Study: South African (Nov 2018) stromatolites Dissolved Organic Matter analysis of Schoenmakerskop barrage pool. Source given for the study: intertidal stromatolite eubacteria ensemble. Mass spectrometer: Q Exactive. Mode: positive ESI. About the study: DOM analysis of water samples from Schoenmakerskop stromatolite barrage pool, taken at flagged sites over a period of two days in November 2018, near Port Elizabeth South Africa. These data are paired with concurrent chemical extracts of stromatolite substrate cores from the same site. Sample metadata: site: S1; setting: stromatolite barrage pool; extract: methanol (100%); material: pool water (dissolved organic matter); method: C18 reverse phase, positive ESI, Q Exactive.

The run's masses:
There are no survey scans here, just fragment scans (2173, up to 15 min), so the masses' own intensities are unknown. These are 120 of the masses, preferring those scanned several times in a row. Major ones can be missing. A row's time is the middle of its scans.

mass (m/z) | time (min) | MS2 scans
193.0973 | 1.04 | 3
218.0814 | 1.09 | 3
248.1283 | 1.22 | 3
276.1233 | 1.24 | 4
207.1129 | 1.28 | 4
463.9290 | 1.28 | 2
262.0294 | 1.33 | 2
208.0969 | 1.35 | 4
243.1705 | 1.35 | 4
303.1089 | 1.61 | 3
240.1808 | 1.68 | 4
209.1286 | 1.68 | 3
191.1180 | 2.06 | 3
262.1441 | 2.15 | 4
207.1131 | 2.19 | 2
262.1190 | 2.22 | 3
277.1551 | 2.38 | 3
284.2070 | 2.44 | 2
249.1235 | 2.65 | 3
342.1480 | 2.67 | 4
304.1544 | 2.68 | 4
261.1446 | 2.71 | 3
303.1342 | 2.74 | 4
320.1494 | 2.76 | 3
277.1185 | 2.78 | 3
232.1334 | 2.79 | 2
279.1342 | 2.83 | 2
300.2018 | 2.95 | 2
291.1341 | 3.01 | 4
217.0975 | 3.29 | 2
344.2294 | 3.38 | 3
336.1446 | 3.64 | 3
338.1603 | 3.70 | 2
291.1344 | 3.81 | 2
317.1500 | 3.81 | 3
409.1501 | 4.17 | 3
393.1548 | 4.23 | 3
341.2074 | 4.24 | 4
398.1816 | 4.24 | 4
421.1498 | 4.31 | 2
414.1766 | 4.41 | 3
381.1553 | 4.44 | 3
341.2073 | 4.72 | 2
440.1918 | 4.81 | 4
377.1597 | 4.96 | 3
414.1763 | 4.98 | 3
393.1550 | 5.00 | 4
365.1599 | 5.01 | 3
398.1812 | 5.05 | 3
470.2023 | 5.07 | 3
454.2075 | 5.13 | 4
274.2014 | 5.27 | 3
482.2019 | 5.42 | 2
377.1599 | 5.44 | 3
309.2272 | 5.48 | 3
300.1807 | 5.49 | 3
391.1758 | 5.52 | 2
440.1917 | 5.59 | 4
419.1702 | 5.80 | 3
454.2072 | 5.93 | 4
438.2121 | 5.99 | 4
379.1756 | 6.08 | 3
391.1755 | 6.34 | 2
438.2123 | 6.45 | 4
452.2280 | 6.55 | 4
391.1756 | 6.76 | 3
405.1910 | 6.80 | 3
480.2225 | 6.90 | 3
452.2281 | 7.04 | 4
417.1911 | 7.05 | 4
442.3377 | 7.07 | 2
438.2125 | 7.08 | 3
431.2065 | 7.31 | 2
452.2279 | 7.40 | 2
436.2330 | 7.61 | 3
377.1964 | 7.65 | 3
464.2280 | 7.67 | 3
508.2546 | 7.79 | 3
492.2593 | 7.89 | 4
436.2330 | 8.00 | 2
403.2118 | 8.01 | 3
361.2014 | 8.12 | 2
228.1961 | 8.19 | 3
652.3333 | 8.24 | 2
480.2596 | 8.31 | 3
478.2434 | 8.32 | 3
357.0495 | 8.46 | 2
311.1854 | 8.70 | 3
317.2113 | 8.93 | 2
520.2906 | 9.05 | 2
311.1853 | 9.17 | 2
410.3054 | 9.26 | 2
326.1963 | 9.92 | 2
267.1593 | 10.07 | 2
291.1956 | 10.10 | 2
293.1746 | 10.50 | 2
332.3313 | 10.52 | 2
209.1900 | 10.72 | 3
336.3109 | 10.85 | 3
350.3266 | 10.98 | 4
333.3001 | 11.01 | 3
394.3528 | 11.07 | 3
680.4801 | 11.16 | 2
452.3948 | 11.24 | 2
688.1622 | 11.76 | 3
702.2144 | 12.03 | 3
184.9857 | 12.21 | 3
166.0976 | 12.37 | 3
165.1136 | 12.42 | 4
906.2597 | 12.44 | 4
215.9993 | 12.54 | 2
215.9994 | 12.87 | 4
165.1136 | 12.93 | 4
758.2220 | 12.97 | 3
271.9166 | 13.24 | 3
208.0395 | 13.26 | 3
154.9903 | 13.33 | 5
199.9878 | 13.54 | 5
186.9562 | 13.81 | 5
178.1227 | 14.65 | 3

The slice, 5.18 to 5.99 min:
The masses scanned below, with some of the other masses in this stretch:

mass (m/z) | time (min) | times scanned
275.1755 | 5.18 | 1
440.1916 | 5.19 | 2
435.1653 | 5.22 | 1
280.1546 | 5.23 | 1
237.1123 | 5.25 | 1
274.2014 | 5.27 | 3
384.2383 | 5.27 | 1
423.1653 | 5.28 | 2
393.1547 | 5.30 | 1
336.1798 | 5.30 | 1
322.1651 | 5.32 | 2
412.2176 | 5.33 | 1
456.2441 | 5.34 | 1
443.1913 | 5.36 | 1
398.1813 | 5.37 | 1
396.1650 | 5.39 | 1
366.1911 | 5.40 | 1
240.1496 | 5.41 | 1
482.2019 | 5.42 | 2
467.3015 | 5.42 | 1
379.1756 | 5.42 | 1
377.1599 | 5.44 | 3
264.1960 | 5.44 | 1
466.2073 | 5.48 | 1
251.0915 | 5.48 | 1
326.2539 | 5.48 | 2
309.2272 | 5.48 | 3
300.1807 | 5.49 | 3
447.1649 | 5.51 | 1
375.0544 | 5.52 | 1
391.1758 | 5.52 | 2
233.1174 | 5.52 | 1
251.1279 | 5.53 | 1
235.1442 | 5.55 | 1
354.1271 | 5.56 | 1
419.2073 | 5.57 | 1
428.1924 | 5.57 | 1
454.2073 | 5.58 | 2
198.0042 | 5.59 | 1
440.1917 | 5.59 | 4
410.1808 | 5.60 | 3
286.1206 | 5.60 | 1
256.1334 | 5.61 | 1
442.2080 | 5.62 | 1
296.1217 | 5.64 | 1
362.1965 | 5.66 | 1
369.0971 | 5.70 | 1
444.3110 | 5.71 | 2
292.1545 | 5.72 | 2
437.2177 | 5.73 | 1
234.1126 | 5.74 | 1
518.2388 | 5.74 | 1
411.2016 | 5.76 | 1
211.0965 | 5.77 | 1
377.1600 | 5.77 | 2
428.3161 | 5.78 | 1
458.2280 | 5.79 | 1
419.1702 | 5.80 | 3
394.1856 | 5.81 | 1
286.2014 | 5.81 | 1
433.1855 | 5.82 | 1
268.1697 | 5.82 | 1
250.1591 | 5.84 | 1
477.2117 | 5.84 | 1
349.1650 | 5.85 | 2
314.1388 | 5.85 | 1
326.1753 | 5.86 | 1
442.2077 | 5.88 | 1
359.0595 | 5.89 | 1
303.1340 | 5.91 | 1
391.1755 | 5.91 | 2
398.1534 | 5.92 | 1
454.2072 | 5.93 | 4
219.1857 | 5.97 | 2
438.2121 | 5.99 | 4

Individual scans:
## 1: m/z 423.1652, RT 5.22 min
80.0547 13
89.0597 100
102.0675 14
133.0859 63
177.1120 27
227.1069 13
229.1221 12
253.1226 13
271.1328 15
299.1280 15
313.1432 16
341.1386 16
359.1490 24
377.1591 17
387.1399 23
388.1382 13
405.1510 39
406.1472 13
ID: Ion C21H27O9+, likely [M+H]+ of C21H26O9; structure open. Confidence 0.94.
Peaks: m/z 89.0597 C4H9O2+ | m/z 133.0859 C6H13O3+ | m/z 177.1120 C8H17O4+ | m/z 227.1069 C15H15O2+ loss of C6H12O7 | m/z 229.1221 C15H17O2+ loss of C6H10O7 | m/z 253.1226 C17H17O2+ loss of C4H10O7 | m/z 271.1328 C17H19O3+ loss of C4H8O6 | m/z 299.1280 C18H19O4+ loss of C3H8O5 | m/z 313.1432 C19H21O4+ loss of C2H6O5 | m/z 341.1386 C20H21O5+ | m/z 359.1490 C20H23O6+ loss of CH2O2 + H2O | m/z 377.1591 C20H25O7+ loss of CH2O2

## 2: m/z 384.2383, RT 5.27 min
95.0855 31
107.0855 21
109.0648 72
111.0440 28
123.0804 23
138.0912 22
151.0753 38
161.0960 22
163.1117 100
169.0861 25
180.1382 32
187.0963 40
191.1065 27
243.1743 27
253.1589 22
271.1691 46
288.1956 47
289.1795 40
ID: Ion formula probably C20H34NO6+. Confidence 0.87.
Peaks: m/z 95.0855 C7H11+ | m/z 107.0855 C8H11+ | m/z 109.0648 C7H9O+ | m/z 111.0440 C6H7O2+ | m/z 123.0804 C8H11O+ | m/z 151.0753 C9H11O2+ | m/z 161.0960 C11H13O+ | m/z 163.1117 C11H15O+ | m/z 169.0861 C9H13O3+ | m/z 180.1382 C11H18NO+ | m/z 187.0963 C9H15O4+ loss of C11H19NO2 | m/z 191.1065 C12H15O2+ loss of C8H19NO4 | m/z 243.1743 C17H23O+ | m/z 253.1589 C18H21O+ | m/z 271.1691 C18H23O2+ | m/z 288.1956 C18H26NO2+ | m/z 289.1795 C18H25O3+

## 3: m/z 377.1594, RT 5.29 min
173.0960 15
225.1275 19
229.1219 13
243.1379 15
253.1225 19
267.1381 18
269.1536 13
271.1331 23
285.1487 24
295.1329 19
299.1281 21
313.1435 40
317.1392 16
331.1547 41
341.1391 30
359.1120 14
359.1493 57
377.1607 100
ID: Ion formula C20H25O7+; adduct and structure open. Confidence 1.00.
Peaks: m/z 173.0960 C12H13O+ | m/z 225.1275 C16H17O+ loss of C4H8O6 | m/z 229.1219 C15H17O2+ loss of C5H8O5 | m/z 243.1379 C16H19O2+ loss of C4H6O5 | m/z 253.1225 C17H17O2+ loss of C3H8O5 | m/z 267.1381 C18H19O2+ loss of C2H6O5 | m/z 269.1536 C18H21O2+ loss of C2H4O5 | m/z 271.1331 C17H19O3+ loss of C3H6O4 | m/z 285.1487 C18H21O3+ loss of C2H4O4 | m/z 295.1329 C19H19O3+ | m/z 299.1281 C18H19O4+ loss of C2H6O3 | m/z 313.1435 C19H21O4+ loss of CH2O2 + H2O | m/z 317.1392 C18H21O5+ loss of C2H4O2 | m/z 331.1547 C19H23O5+ loss of CH2O2 | m/z 341.1391 C20H21O5+ loss of 2 H2O | m/z 359.1493 C20H23O6+ loss of H2O | m/z 377.1607 C20H25O7+ (precursor)

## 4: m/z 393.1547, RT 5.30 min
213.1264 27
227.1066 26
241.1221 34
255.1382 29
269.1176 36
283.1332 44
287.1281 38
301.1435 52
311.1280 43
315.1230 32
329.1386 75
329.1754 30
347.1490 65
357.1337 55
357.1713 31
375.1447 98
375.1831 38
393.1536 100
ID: Ion formula C20H25O8+; adduct and structure open. Confidence 1.00.
Peaks: m/z 213.1264 C15H17O+ loss of C5H8O7 | m/z 227.1066 C15H15O2+ loss of C5H10O6 | m/z 241.1221 C16H17O2+ loss of C4H8O6 | m/z 255.1382 C17H19O2+ loss of C3H6O6 | m/z 269.1176 C17H17O3+ loss of C3H8O5 | m/z 283.1332 C18H19O3+ loss of C2H6O5 | m/z 287.1281 C17H19O4+ loss of C3H6O4 | m/z 301.1435 C18H21O4+ loss of C2H4O4 | m/z 311.1280 C19H19O4+ | m/z 315.1230 C18H19O5+ loss of C2H6O3 | m/z 329.1386 C19H21O5+ loss of CH2O2 + H2O | m/z 347.1490 C19H23O6+ loss of CH2O2 | m/z 357.1337 C20H21O6+ loss of 2 H2O | m/z 375.1447 C20H23O7+ loss of H2O | m/z 393.1536 C20H25O8+ (precursor)

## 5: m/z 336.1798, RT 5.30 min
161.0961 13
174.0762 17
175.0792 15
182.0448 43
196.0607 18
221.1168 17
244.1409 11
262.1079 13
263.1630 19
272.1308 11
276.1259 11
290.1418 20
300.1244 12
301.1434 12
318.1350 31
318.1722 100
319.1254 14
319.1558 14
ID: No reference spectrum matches. No confident formula. Precursor loses H2O + NH3 to 301.1434. Low-mass fragments fit 174.0762 C7H12NO4+.

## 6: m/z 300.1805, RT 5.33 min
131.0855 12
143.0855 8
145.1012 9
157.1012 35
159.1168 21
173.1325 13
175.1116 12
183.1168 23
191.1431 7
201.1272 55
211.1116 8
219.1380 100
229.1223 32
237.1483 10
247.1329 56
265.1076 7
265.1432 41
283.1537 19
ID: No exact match. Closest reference: 4,6-Dihydroxy-5a-methyl-3-methylene-2-oxododecahydronaphtho[1,2-b]furan-9-carbaldehyde, C=C1C(=O)OC2C1C(O)CC1(C)C(O)CCC(C=O)C21 ([M+NH4]+ 298.1649), shifted by +2.0157 (+H2). So [M+NH4]+ of C15H22O5. The formula is firmer than the structure.
Peaks: m/z 131.0855 C10H11+ | m/z 143.0855 C11H11+ | m/z 145.1012 C11H13+ | m/z 157.1012 C12H13+ | m/z 159.1168 C12H15+ | m/z 173.1325 C13H17+ | m/z 175.1116 C12H15O+ | m/z 183.1168 C14H15+ | m/z 201.1272 C14H17O+ | m/z 211.1116 C15H15O+ | m/z 219.1380 C14H19O2+ | m/z 229.1223 C15H17O2+ | m/z 247.1329 C15H19O3+ loss of 2 H2O + NH3 | m/z 265.1432 C15H21O4+ loss of H2O + NH3 | m/z 283.1537 C15H23O5+ loss of NH3

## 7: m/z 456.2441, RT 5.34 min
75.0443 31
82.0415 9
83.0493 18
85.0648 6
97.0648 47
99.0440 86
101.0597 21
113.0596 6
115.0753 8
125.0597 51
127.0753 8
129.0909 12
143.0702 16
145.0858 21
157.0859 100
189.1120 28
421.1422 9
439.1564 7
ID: Ion C19H38NO11+, likely [M+NH4]+ of C19H34O11; structure open. Confidence 0.94. Likely class: Organooxygen compounds.
Peaks: m/z 75.0443 C3H7O2+ | m/z 83.0493 C5H7O+ | m/z 85.0648 C5H9O+ | m/z 97.0648 C6H9O+ | m/z 99.0440 C5H7O2+ | m/z 101.0597 C5H9O2+ | m/z 113.0596 C6H9O2+ | m/z 115.0753 C6H11O2+ | m/z 125.0597 C7H9O2+ | m/z 127.0753 C7H11O2+ | m/z 129.0909 C7H13O2+ | m/z 143.0702 C7H11O3+ | m/z 145.0858 C7H13O3+ | m/z 157.0859 C8H13O3+ | m/z 189.1120 C9H17O4+

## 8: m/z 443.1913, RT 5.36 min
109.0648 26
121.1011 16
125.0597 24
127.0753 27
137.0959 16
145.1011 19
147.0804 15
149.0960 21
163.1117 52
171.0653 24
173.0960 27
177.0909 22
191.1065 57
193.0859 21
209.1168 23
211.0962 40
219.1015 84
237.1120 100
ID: Ion C21H31O10+, likely [M+H]+ of C21H30O10; structure open. Confidence 0.78.
Peaks: m/z 109.0648 C7H9O+ | m/z 121.1011 C9H13+ | m/z 125.0597 C7H9O2+ | m/z 127.0753 C7H11O2+ | m/z 137.0959 C9H13O+ | m/z 145.1011 C11H13+ | m/z 147.0804 C10H11O+ | m/z 149.0960 C10H13O+ | m/z 163.1117 C11H15O+ | m/z 171.0653 C8H11O4+ | m/z 173.0960 C12H13O+ | m/z 177.0909 C11H13O2+ | m/z 191.1065 C12H15O2+ | m/z 193.0859 C11H13O3+ | m/z 209.1168 C12H17O3+ | m/z 211.0962 C11H15O4+ | m/z 219.1015 C13H15O3+ | m/z 237.1120 C13H17O4+

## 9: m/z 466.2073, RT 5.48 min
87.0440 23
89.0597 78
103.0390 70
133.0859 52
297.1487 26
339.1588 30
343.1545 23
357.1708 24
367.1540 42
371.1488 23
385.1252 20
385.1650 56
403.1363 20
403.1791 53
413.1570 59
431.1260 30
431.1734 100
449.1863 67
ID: Ion formula probably C23H32NO9+. Confidence 0.84.
Peaks: m/z 87.0440 C4H7O2+ | m/z 89.0597 C4H9O2+ | m/z 103.0390 C4H7O3+ | m/z 133.0859 C6H13O3+ | m/z 297.1487 C19H21O3+ loss of C4H11NO6 | m/z 339.1588 C21H23O4+ | m/z 343.1545 C20H23O5+ loss of C3H9NO4 | m/z 367.1540 C22H23O5+ | m/z 371.1488 C21H23O6+ | m/z 385.1650 C22H25O6+

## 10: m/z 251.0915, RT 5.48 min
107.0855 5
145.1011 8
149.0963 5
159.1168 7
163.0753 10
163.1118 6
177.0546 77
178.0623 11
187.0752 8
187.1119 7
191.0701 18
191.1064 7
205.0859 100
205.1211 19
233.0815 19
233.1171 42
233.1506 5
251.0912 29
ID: Ion C13H15O5+, likely [M+H]+ of C13H14O5; structure open. Confidence 0.84.
Peaks: m/z 107.0855 C8H11+ loss of C5H4O5 | m/z 145.1011 C11H13+ loss of C2H2O5 | m/z 149.0963 C10H13O+ loss of C3H2O4 | m/z 163.0753 C10H11O2+ loss of C3H4O3 | m/z 163.1118 C11H15O+ loss of C2O4 | m/z 177.0546 C10H9O3+ loss of C3H6O2 | m/z 178.0623 C10H10O3+• | m/z 187.0752 C12H11O2+ loss of CH2O2 + H2O | m/z 191.0701 C11H11O3+ loss of C2H4O2 | m/z 205.0859 C12H13O3+ loss of CH2O2 | m/z 233.0815 C13H13O4+ loss of H2O | m/z 251.0912 C13H15O5+ (precursor)
Ranked candidates for C13H14O5 [M+H]+: CC1=C2C(=COC(C)C2C)C(=O)C(C(=O)O)C1=O, p=19% | CC(=O)c1cc2c(cc1O)OC(C(C)C(=O)O)C2 (in silico), p=4% | CC(=O)c1cc2c(cc1O)CC(C(C)C(=O)O)O2 (in silico), p=3% | something else, p=74%

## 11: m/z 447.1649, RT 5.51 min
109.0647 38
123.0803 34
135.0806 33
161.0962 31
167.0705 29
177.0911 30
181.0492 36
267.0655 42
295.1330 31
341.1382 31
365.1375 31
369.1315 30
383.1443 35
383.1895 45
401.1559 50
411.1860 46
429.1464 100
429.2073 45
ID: Ion formula probably C23H27O9+. Confidence 0.58.
Peaks: m/z 109.0647 C7H9O+ | m/z 123.0803 C8H11O+ | m/z 135.0806 C9H11O+ | m/z 161.0962 C11H13O+ | m/z 167.0705 C9H11O3+ | m/z 177.0911 C11H13O2+ | m/z 181.0492 C9H9O4+ | m/z 267.0655 C16H11O4+ loss of C7H16O5 | m/z 295.1330 C19H19O3+ loss of C4H8O6 | m/z 341.1382 C20H21O5+ loss of C3H6O4 | m/z 365.1375 C22H21O5+

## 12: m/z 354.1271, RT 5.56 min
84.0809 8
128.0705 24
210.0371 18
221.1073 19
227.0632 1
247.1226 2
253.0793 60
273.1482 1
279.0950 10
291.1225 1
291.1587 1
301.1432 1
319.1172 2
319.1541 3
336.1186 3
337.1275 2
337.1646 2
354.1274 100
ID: Ion C19H20N3O2S+, likely [M+H]+ of C19H19N3O2S; structure open. Confidence 0.96. Likely class: Benzothiazepines.
Peaks: m/z 84.0809 C5H10N+ | m/z 128.0705 C6H10NO2+ | m/z 210.0371 C13H8NS+ loss of C6H12N2O2 | m/z 221.1073 C15H13N2+ loss of C4H7NO2S | m/z 253.0793 C15H13N2S+ loss of C4H7NO2 | m/z 279.0950 C17H15N2S+ loss of C2H5NO2 | m/z 354.1274 C19H20N3O2S+ (precursor)
Ranked candidates for C19H19N3O2S [M+H]+: O=C(O)CN1CCN(C2=Nc3ccccc3Sc3ccccc32)CC1 (in silico), p=20% | something else, p=80%

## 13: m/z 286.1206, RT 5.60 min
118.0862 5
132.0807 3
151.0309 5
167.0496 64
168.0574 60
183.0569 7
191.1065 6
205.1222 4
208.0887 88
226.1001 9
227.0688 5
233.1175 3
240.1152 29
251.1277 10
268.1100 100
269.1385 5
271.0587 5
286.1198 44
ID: Ion C14H21ClNO3+, likely [M+H]+ of C14H20ClNO3; structure open. Confidence 1.00. Likely class: Carboxylic acids and derivatives.
Peaks: m/z 118.0862 C5H12NO2+ loss of C9H9ClO | m/z 151.0309 C9H8Cl+ loss of C5H13NO3 | m/z 167.0496 C9H10ClN+• | m/z 168.0574 C9H11ClN+ loss of C5H10O3 | m/z 183.0569 C10H12ClO+ loss of C4H9NO2 | m/z 191.1065 C12H15O2+ loss of C2H6ClNO | m/z 205.1222 C13H17O2+ loss of CH4ClNO | m/z 208.0887 C12H15ClN+ loss of C2H6O3 | m/z 226.1001 C12H17ClNO+ loss of C2H4O2 | m/z 240.1152 C13H19ClNO+ loss of CH2O2 | m/z 268.1100 C14H19ClNO2+ loss of H2O | m/z 286.1198 C14H21ClNO3+ (precursor)

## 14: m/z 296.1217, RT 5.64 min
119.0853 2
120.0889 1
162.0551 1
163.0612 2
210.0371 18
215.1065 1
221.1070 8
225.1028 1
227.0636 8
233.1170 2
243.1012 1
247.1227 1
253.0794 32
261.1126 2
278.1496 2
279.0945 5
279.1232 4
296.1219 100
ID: C17H17N3S, [M+H]+: c1ccc2c(c1)N=C(N1CCNCC1)c1ccccc1S2 or an isomer (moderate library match). Belongs to Organoheterocyclic compounds / Benzothiazepines.
Peaks: m/z 210.0371 C13H8NS+ loss of C4H10N2 | m/z 221.1070 C15H13N2+ loss of C2H5NS | m/z 227.0636 C13H11N2S+ loss of C4H7N | m/z 247.1227 C17H15N2+ loss of H3NS | m/z 253.0794 C15H13N2S+ loss of C2H5N | m/z 279.0945 C17H15N2S+ loss of NH3 | m/z 296.1219 C17H18N3S+ (precursor)

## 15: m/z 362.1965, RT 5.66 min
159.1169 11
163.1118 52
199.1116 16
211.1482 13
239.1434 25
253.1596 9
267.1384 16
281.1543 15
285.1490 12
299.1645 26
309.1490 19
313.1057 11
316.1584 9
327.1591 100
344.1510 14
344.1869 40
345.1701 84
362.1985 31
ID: Ion formula C20H28NO5+; adduct and structure open. Confidence 1.00.
Peaks: m/z 159.1169 C12H15+ | m/z 163.1118 C11H15O+ loss of C9H13NO4 | m/z 199.1116 C14H15O+ loss of C6H13NO4 | m/z 211.1482 C16H19+ loss of C4H9NO5 | m/z 239.1434 C17H19O+ loss of C3H9NO4 | m/z 253.1596 C18H21O+ loss of C2H7NO4 | m/z 267.1384 C18H19O2+ | m/z 281.1543 C19H21O2+ | m/z 285.1490 C18H21O3+ loss of C2H7NO2 | m/z 299.1645 C19H23O3+ loss of CH5NO2 | m/z 309.1490 C20H21O3+ loss of 2 H2O + NH3 | m/z 327.1591 C20H23O4+ loss of H2O + NH3 | m/z 345.1701 C20H25O5+ loss of NH3 | m/z 362.1985 C20H28NO5+ (precursor)

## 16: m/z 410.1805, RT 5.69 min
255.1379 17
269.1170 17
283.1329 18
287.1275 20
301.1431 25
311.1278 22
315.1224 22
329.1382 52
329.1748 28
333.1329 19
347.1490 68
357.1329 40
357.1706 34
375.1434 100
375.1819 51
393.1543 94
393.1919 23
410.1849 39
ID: Ion C20H28NO8+, likely [M+NH4]+ of C20H24O8; structure open. Confidence 0.94.
Peaks: m/z 255.1379 C17H19O2+ loss of C3H9NO6 | m/z 269.1170 C17H17O3+ | m/z 283.1329 C18H19O3+ | m/z 287.1275 C17H19O4+ loss of C3H9NO4 | m/z 301.1431 C18H21O4+ loss of C2H7NO4 | m/z 311.1278 C19H19O4+ | m/z 315.1224 C18H19O5+ | m/z 329.1382 C19H21O5+ | m/z 333.1329 C18H21O6+ loss of C2H7NO2 | m/z 347.1490 C19H23O6+ loss of CH5NO2 | m/z 357.1329 C20H21O6+ loss of 2 H2O + NH3 | m/z 375.1434 C20H23O7+ loss of H2O + NH3 | m/z 393.1543 C20H25O8+ loss of NH3 | m/z 410.1849 C20H28NO8+ (precursor)

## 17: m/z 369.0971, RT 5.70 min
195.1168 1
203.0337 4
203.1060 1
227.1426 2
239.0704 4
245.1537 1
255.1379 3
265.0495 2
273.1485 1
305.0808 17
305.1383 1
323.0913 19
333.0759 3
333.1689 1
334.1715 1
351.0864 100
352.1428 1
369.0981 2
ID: Ion C20H17O7+, likely [M+H]+ of C20H16O7; structure open. Confidence 0.86.
Peaks: m/z 203.0337 C11H7O4+ loss of C9H10O3 | m/z 239.0704 C15H11O3+ loss of C5H6O4 | m/z 305.0808 C19H13O4+ loss of CH2O2 + H2O | m/z 323.0913 C19H15O5+ loss of CH2O2 | m/z 351.0864 C20H15O6+ loss of H2O | m/z 369.0981 C20H17O7+ (precursor)
Ranked candidates for C20H16O7 [M+H]+: COc1cccc2c1C(=O)C1=C(C2=O)c2c(O)cc(CO)cc2C(O)C1O, p=6% | COc1cc2c(c3c1CC(C)(O)C(O)C3=O)C(=O)c1cccc(O)c1C2=O, p=4% | something else, p=90%

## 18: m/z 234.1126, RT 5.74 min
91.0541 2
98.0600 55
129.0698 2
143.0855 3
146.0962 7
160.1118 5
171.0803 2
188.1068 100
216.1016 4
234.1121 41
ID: Ion C13H16NO3+, likely [M+H]+ of C13H15NO3; structure open. Confidence 0.87.
Peaks: m/z 98.0600 C5H8NO+ loss of C8H8O2 | m/z 146.0962 C10H12N+ loss of C3H4O3 | m/z 160.1118 C11H14N+ loss of C2H2O3 | m/z 188.1068 C12H14NO+ loss of CH2O2 | m/z 216.1016 C13H14NO2+ loss of H2O | m/z 234.1121 C13H16NO3+ (precursor)
Ranked candidates for C13H15NO3 [M+H]+: 2-(6-oxopiperidin-2-yl)-2-phenylacetic acid, O=C1CCCC(C(C(=O)O)c2ccccc2)N1, p=23% | something else, p=77%

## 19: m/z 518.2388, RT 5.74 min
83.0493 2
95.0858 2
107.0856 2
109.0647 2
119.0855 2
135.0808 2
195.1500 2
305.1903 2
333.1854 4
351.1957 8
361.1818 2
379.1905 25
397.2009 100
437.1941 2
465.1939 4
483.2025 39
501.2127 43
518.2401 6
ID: Ion C27H36NO9+, likely [M+NH4]+ of C27H32O9; structure open. Confidence 0.98.
Peaks: m/z 333.1854 C23H25O2+ loss of C4H11NO7 | m/z 351.1957 C23H27O3+ loss of C4H9NO6 | m/z 379.1905 C24H27O4+ loss of C3H9NO5 | m/z 397.2009 C24H29O5+ loss of C3H7NO4 | m/z 483.2025 C27H31O8+ loss of H2O + NH3 | m/z 501.2127 C27H33O9+ loss of NH3 | m/z 518.2401 C27H36NO9+ (precursor)

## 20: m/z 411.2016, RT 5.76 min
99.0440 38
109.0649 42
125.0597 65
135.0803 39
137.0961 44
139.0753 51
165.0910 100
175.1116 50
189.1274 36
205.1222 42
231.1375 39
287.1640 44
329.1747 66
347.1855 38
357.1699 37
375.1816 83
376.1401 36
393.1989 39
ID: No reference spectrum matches. No confident formula. Precursor loses 3 H2O to 357.1699, CH2O2 + H2O to 347.1855, C6H12O6 to 231.1375. Low-mass fragments fit 165.0910 C10H13O2+, 139.0753 C8H11O2+, 137.0961 C9H13O+, 135.0803 C9H11O+, 125.0597 C7H9O2+, 109.0649 C7H9O+, 99.0440 C5H7O2+.

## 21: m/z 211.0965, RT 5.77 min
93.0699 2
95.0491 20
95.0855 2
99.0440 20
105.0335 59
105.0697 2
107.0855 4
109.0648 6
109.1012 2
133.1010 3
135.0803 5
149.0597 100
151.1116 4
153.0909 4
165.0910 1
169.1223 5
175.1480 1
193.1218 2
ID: Ion formula C11H15O4+; adduct and structure open. Confidence 1.00. Likely class: Benzene and substituted derivatives.
Peaks: m/z 95.0491 C6H7O+ loss of C5H8O3 | m/z 99.0440 C5H7O2+ loss of C6H8O2 | m/z 105.0335 C7H5O+ loss of C4H10O3 | m/z 107.0855 C8H11+ loss of C3H4O4 | m/z 109.0648 C7H9O+ loss of C4H6O3 | m/z 135.0803 C9H11O+ loss of C2H4O3 | m/z 149.0597 C9H9O2+ loss of C2H6O2 | m/z 153.0909 C9H13O2+ loss of C2H2O2

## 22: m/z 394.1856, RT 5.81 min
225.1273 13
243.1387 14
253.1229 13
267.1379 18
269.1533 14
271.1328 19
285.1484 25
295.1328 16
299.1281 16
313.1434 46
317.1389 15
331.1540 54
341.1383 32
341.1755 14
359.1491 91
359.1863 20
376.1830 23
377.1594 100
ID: Ion C20H28NO7+, likely [M+NH4]+ of C20H24O7; structure open. Confidence 0.95.
Peaks: m/z 225.1273 C16H17O+ loss of C4H11NO6 | m/z 243.1387 C16H19O2+ loss of C4H9NO5 | m/z 253.1229 C17H17O2+ | m/z 267.1379 C18H19O2+ | m/z 269.1533 C18H21O2+ loss of C2H7NO5 | m/z 271.1328 C17H19O3+ loss of C3H9NO4 | m/z 285.1484 C18H21O3+ loss of C2H7NO4 | m/z 295.1328 C19H19O3+ | m/z 299.1281 C18H19O4+ | m/z 313.1434 C19H21O4+ | m/z 317.1389 C18H21O5+ loss of C2H7NO2 | m/z 331.1540 C19H23O5+ loss of CH5NO2 | m/z 341.1383 C20H21O5+ loss of 2 H2O + NH3 | m/z 359.1491 C20H23O6+ loss of H2O + NH3 | m/z 377.1594 C20H25O7+ loss of NH3

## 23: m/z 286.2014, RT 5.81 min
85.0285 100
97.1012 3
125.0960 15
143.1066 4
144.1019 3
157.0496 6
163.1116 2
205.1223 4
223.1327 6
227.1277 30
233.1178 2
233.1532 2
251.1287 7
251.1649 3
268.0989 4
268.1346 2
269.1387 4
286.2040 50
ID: Level 3: CAR 8:1 | C15H27NO4 | [M+H]+.
Peaks: m/z 85.0285 C4H5O2+ | m/z 125.0960 C8H13O+ loss of C7H15NO3 | m/z 143.1066 C8H15O2+ loss of C7H13NO2 | m/z 157.0496 C7H9O4+ loss of C8H19N | m/z 205.1223 C13H17O2+ | m/z 223.1327 C13H19O3+ | m/z 227.1277 C12H19O4+ loss of C3H9N | m/z 286.2040 C15H28NO4+ (precursor)

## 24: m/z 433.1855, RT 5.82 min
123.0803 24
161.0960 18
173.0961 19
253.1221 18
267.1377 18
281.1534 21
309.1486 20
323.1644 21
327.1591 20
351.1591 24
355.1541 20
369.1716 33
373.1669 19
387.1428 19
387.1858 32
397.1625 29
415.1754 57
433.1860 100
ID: Ion C23H29O8+, likely [M+H]+ of C23H28O8; structure open. Confidence 0.84.
Peaks: m/z 123.0803 C8H11O+ | m/z 161.0960 C11H13O+ | m/z 173.0961 C12H13O+ | m/z 253.1221 C17H17O2+ loss of C6H12O6 | m/z 267.1377 C18H19O2+ loss of C5H10O6 | m/z 281.1534 C19H21O2+ loss of C4H8O6 | m/z 309.1486 C20H21O3+ loss of C3H8O5 | m/z 323.1644 C21H23O3+ loss of C2H6O5 | m/z 327.1591 C20H23O4+ loss of C3H6O4 | m/z 351.1591 C22H23O4+ | m/z 355.1541 C21H23O5+ loss of C2H6O3 | m/z 387.1428 C21H23O7+ loss of C2H6O | m/z 415.1754 C23H27O7+ loss of H2O | m/z 433.1860 C23H29O8+ (precursor)

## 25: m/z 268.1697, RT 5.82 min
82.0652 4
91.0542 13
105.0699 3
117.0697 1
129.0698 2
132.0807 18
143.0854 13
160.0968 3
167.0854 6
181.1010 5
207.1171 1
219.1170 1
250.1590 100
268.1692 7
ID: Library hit: Azacyclonol; C18H21NO; [M+H]+; OC(c1ccccc1)(c1ccccc1)C1CCNCC1. Class: Benzenoids / Benzene and substituted derivatives.
Peaks: m/z 91.0542 C7H7+ loss of C11H15NO | m/z 105.0699 C8H9+ loss of C10H13NO | m/z 132.0807 C9H10N+ loss of C9H12O | m/z 143.0854 C11H11+ loss of C7H11NO | m/z 167.0854 C13H11+ loss of C5H11NO | m/z 181.1010 C14H13+ loss of C4H9NO | m/z 207.1171 C16H15+ loss of C2H7NO | m/z 250.1590 C18H20N+ loss of H2O | m/z 268.1692 C18H22NO+ (precursor)

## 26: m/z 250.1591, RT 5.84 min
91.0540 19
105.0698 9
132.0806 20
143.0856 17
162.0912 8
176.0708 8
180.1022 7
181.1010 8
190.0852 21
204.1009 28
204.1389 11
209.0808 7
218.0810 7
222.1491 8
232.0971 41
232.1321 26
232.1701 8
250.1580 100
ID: Ion formula probably C18H20N+.

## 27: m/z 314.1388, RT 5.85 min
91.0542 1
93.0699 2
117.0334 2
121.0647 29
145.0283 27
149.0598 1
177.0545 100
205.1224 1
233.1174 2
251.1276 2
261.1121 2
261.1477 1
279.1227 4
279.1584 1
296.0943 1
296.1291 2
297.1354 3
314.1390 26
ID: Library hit: feruloyltyramine; C18H19NO4; [M+H]+; c1cc(O)ccc1CCNC(=O)C=Cc1ccc(O)c(OC)c1. Class: Benzenoids > Phenols.
Peaks: m/z 91.0542 C7H7+ benzyl/tropylium | m/z 93.0699 C7H9+ | m/z 117.0334 C8H5O+ loss of C10H15NO3 | m/z 121.0647 C8H9O+ from *CCc1ccc(O)cc1 | m/z 145.0283 C9H5O2+ loss of C9H15NO2 | m/z 149.0598 C9H9O2+ from *C=Cc1ccc(O)c(OC)c1 | m/z 177.0545 C10H9O3+ feruloyl acylium | m/z 314.1390 C18H20NO4+ (precursor)

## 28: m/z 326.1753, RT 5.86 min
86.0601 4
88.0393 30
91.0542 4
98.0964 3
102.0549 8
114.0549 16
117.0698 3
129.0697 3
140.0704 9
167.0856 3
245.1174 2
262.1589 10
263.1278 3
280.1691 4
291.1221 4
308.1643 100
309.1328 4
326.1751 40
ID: Ion C20H24NO3+, likely [M+H]+ of C20H23NO3; structure open. Confidence 0.98.
Peaks: m/z 88.0393 C3H6NO2+ | m/z 91.0542 C7H7+ | m/z 102.0549 C4H8NO2+ | m/z 114.0549 C5H8NO2+ | m/z 140.0704 C7H10NO2+ loss of C13H14O | m/z 262.1589 C19H20N+ loss of CH2O2 + H2O | m/z 308.1643 C20H22NO2+ loss of H2O | m/z 326.1751 C20H24NO3+ (precursor)
Ranked candidates for C20H23NO3 [M+H]+: O=C(O)CN1CCC(C(O)(c2ccccc2)c2ccccc2)CC1 (in silico), p=17% | something else, p=83%

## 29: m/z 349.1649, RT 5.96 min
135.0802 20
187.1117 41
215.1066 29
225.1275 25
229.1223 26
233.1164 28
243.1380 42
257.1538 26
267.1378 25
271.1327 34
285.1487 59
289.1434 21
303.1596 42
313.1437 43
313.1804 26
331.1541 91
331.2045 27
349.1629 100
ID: Ion formula C19H25O6+; adduct and structure open. Confidence 1.00.
Peaks: m/z 135.0802 C9H11O+ | m/z 187.1117 C13H15O+ loss of C6H10O5 | m/z 215.1066 C14H15O2+ loss of C5H10O4 | m/z 225.1275 C16H17O+ loss of C3H8O5 | m/z 229.1223 C15H17O2+ loss of C4H8O4 | m/z 233.1164 C14H17O3+ loss of C5H8O3 | m/z 243.1380 C16H19O2+ loss of C3H6O4 | m/z 257.1538 C17H21O2+ loss of C2H4O4 | m/z 267.1378 C18H19O2+ | m/z 271.1327 C17H19O3+ loss of C2H6O3 | m/z 285.1487 C18H21O3+ loss of CH2O2 + H2O | m/z 289.1434 C17H21O4+ loss of C2H4O2 | m/z 303.1596 C18H23O4+ loss of CH2O2 | m/z 313.1437 C19H21O4+ loss of 2 H2O | m/z 331.1541 C19H23O5+ loss of H2O | m/z 349.1629 C19H25O6+ (precursor)

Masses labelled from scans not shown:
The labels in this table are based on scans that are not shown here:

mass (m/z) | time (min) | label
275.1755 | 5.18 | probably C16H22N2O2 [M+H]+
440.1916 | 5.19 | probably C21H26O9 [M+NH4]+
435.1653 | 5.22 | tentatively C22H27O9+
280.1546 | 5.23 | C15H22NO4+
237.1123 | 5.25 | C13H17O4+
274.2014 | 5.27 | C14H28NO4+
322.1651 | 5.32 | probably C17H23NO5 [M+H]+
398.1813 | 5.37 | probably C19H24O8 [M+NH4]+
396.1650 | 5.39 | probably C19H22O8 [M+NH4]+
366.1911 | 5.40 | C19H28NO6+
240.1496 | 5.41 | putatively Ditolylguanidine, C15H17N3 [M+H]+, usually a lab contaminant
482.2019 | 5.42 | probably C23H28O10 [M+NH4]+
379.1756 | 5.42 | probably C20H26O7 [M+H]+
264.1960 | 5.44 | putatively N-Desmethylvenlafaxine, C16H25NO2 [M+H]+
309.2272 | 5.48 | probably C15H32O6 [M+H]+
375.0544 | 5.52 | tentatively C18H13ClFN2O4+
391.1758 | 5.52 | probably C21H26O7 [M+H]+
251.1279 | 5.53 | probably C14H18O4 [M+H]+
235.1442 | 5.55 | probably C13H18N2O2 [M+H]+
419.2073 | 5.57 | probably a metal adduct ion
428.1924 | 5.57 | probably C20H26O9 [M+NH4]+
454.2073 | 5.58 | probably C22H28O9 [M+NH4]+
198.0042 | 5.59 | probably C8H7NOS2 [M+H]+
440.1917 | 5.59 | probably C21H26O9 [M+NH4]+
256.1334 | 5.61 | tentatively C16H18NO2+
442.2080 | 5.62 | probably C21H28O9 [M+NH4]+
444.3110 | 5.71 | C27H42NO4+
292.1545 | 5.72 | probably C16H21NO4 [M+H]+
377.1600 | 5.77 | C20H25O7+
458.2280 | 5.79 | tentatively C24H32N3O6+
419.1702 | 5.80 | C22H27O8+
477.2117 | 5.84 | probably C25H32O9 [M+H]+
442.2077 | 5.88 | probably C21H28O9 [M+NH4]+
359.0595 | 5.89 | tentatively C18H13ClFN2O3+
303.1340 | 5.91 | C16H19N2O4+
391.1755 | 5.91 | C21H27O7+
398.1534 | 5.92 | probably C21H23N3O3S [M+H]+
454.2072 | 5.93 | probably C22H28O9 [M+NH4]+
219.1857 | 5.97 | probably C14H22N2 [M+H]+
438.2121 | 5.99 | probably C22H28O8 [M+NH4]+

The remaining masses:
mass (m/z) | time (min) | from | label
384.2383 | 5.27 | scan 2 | tentatively C20H34NO6+
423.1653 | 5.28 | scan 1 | probably C21H26O9 [M+H]+
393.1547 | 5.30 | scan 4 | C20H25O8+
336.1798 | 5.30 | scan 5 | not assigned
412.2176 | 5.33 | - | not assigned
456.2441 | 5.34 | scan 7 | probably C19H34O11 [M+NH4]+
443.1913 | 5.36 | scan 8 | probably C21H30O10 [M+H]+
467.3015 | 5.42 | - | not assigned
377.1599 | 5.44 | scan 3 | C20H25O7+
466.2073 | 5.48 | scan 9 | tentatively C23H32NO9+
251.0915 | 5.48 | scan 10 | probably C13H14O5 [M+H]+
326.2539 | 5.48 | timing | probably [M+NH4]+ of the molecule that gives 309.2272 (C15H32O6)
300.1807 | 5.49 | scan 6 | probably C15H22O5 [M+NH4]+
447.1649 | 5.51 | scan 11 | tentatively C23H27O9+
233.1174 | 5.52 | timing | probably [M+H-H2O]+ of the molecule that gives 251.1279 (C14H18O4)
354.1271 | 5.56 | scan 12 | probably C19H19N3O2S [M+H]+
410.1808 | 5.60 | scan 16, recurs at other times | probably C20H24O8 [M+NH4]+ (perhaps background, or a peak's tail)
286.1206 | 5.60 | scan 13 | probably C14H20ClNO3 [M+H]+
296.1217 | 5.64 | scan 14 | tentatively c1ccc2c(c1)N=C(N1CCNCC1)c1ccccc1S2 or an isomer, C17H17N3S [M+H]+
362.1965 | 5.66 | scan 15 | C20H28NO5+
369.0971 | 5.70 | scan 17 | probably C20H16O7 [M+H]+
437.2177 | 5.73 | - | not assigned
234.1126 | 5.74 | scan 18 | probably C13H15NO3 [M+H]+
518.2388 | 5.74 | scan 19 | probably C27H32O9 [M+NH4]+
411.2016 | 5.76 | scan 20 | not assigned
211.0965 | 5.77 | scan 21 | C11H15O4+
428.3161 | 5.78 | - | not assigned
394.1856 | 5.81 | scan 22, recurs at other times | probably C20H24O7 [M+NH4]+ (perhaps background, or a peak's tail)
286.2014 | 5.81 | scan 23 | CAR 8:1, C15H27NO4 [M+H]+
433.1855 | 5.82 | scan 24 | probably C23H28O8 [M+H]+
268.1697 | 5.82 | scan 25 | putatively Azacyclonol, C18H21NO [M+H]+
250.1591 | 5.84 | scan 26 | tentatively C18H20N+
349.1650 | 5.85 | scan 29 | C19H25O6+
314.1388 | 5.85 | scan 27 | putatively feruloyltyramine, C18H19NO4 [M+H]+
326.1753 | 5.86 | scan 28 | probably C20H23NO3 [M+H]+

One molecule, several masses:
- At 5.48 min, 2 masses probably come from one molecule, C15H32O6: 309.2272 [M+H]+ and 326.2539 [M+NH4]+.
- At 5.53 min, 2 masses probably come from one molecule, C14H18O4: 251.1279 [M+H]+ and 233.1174 [M+H-H2O]+.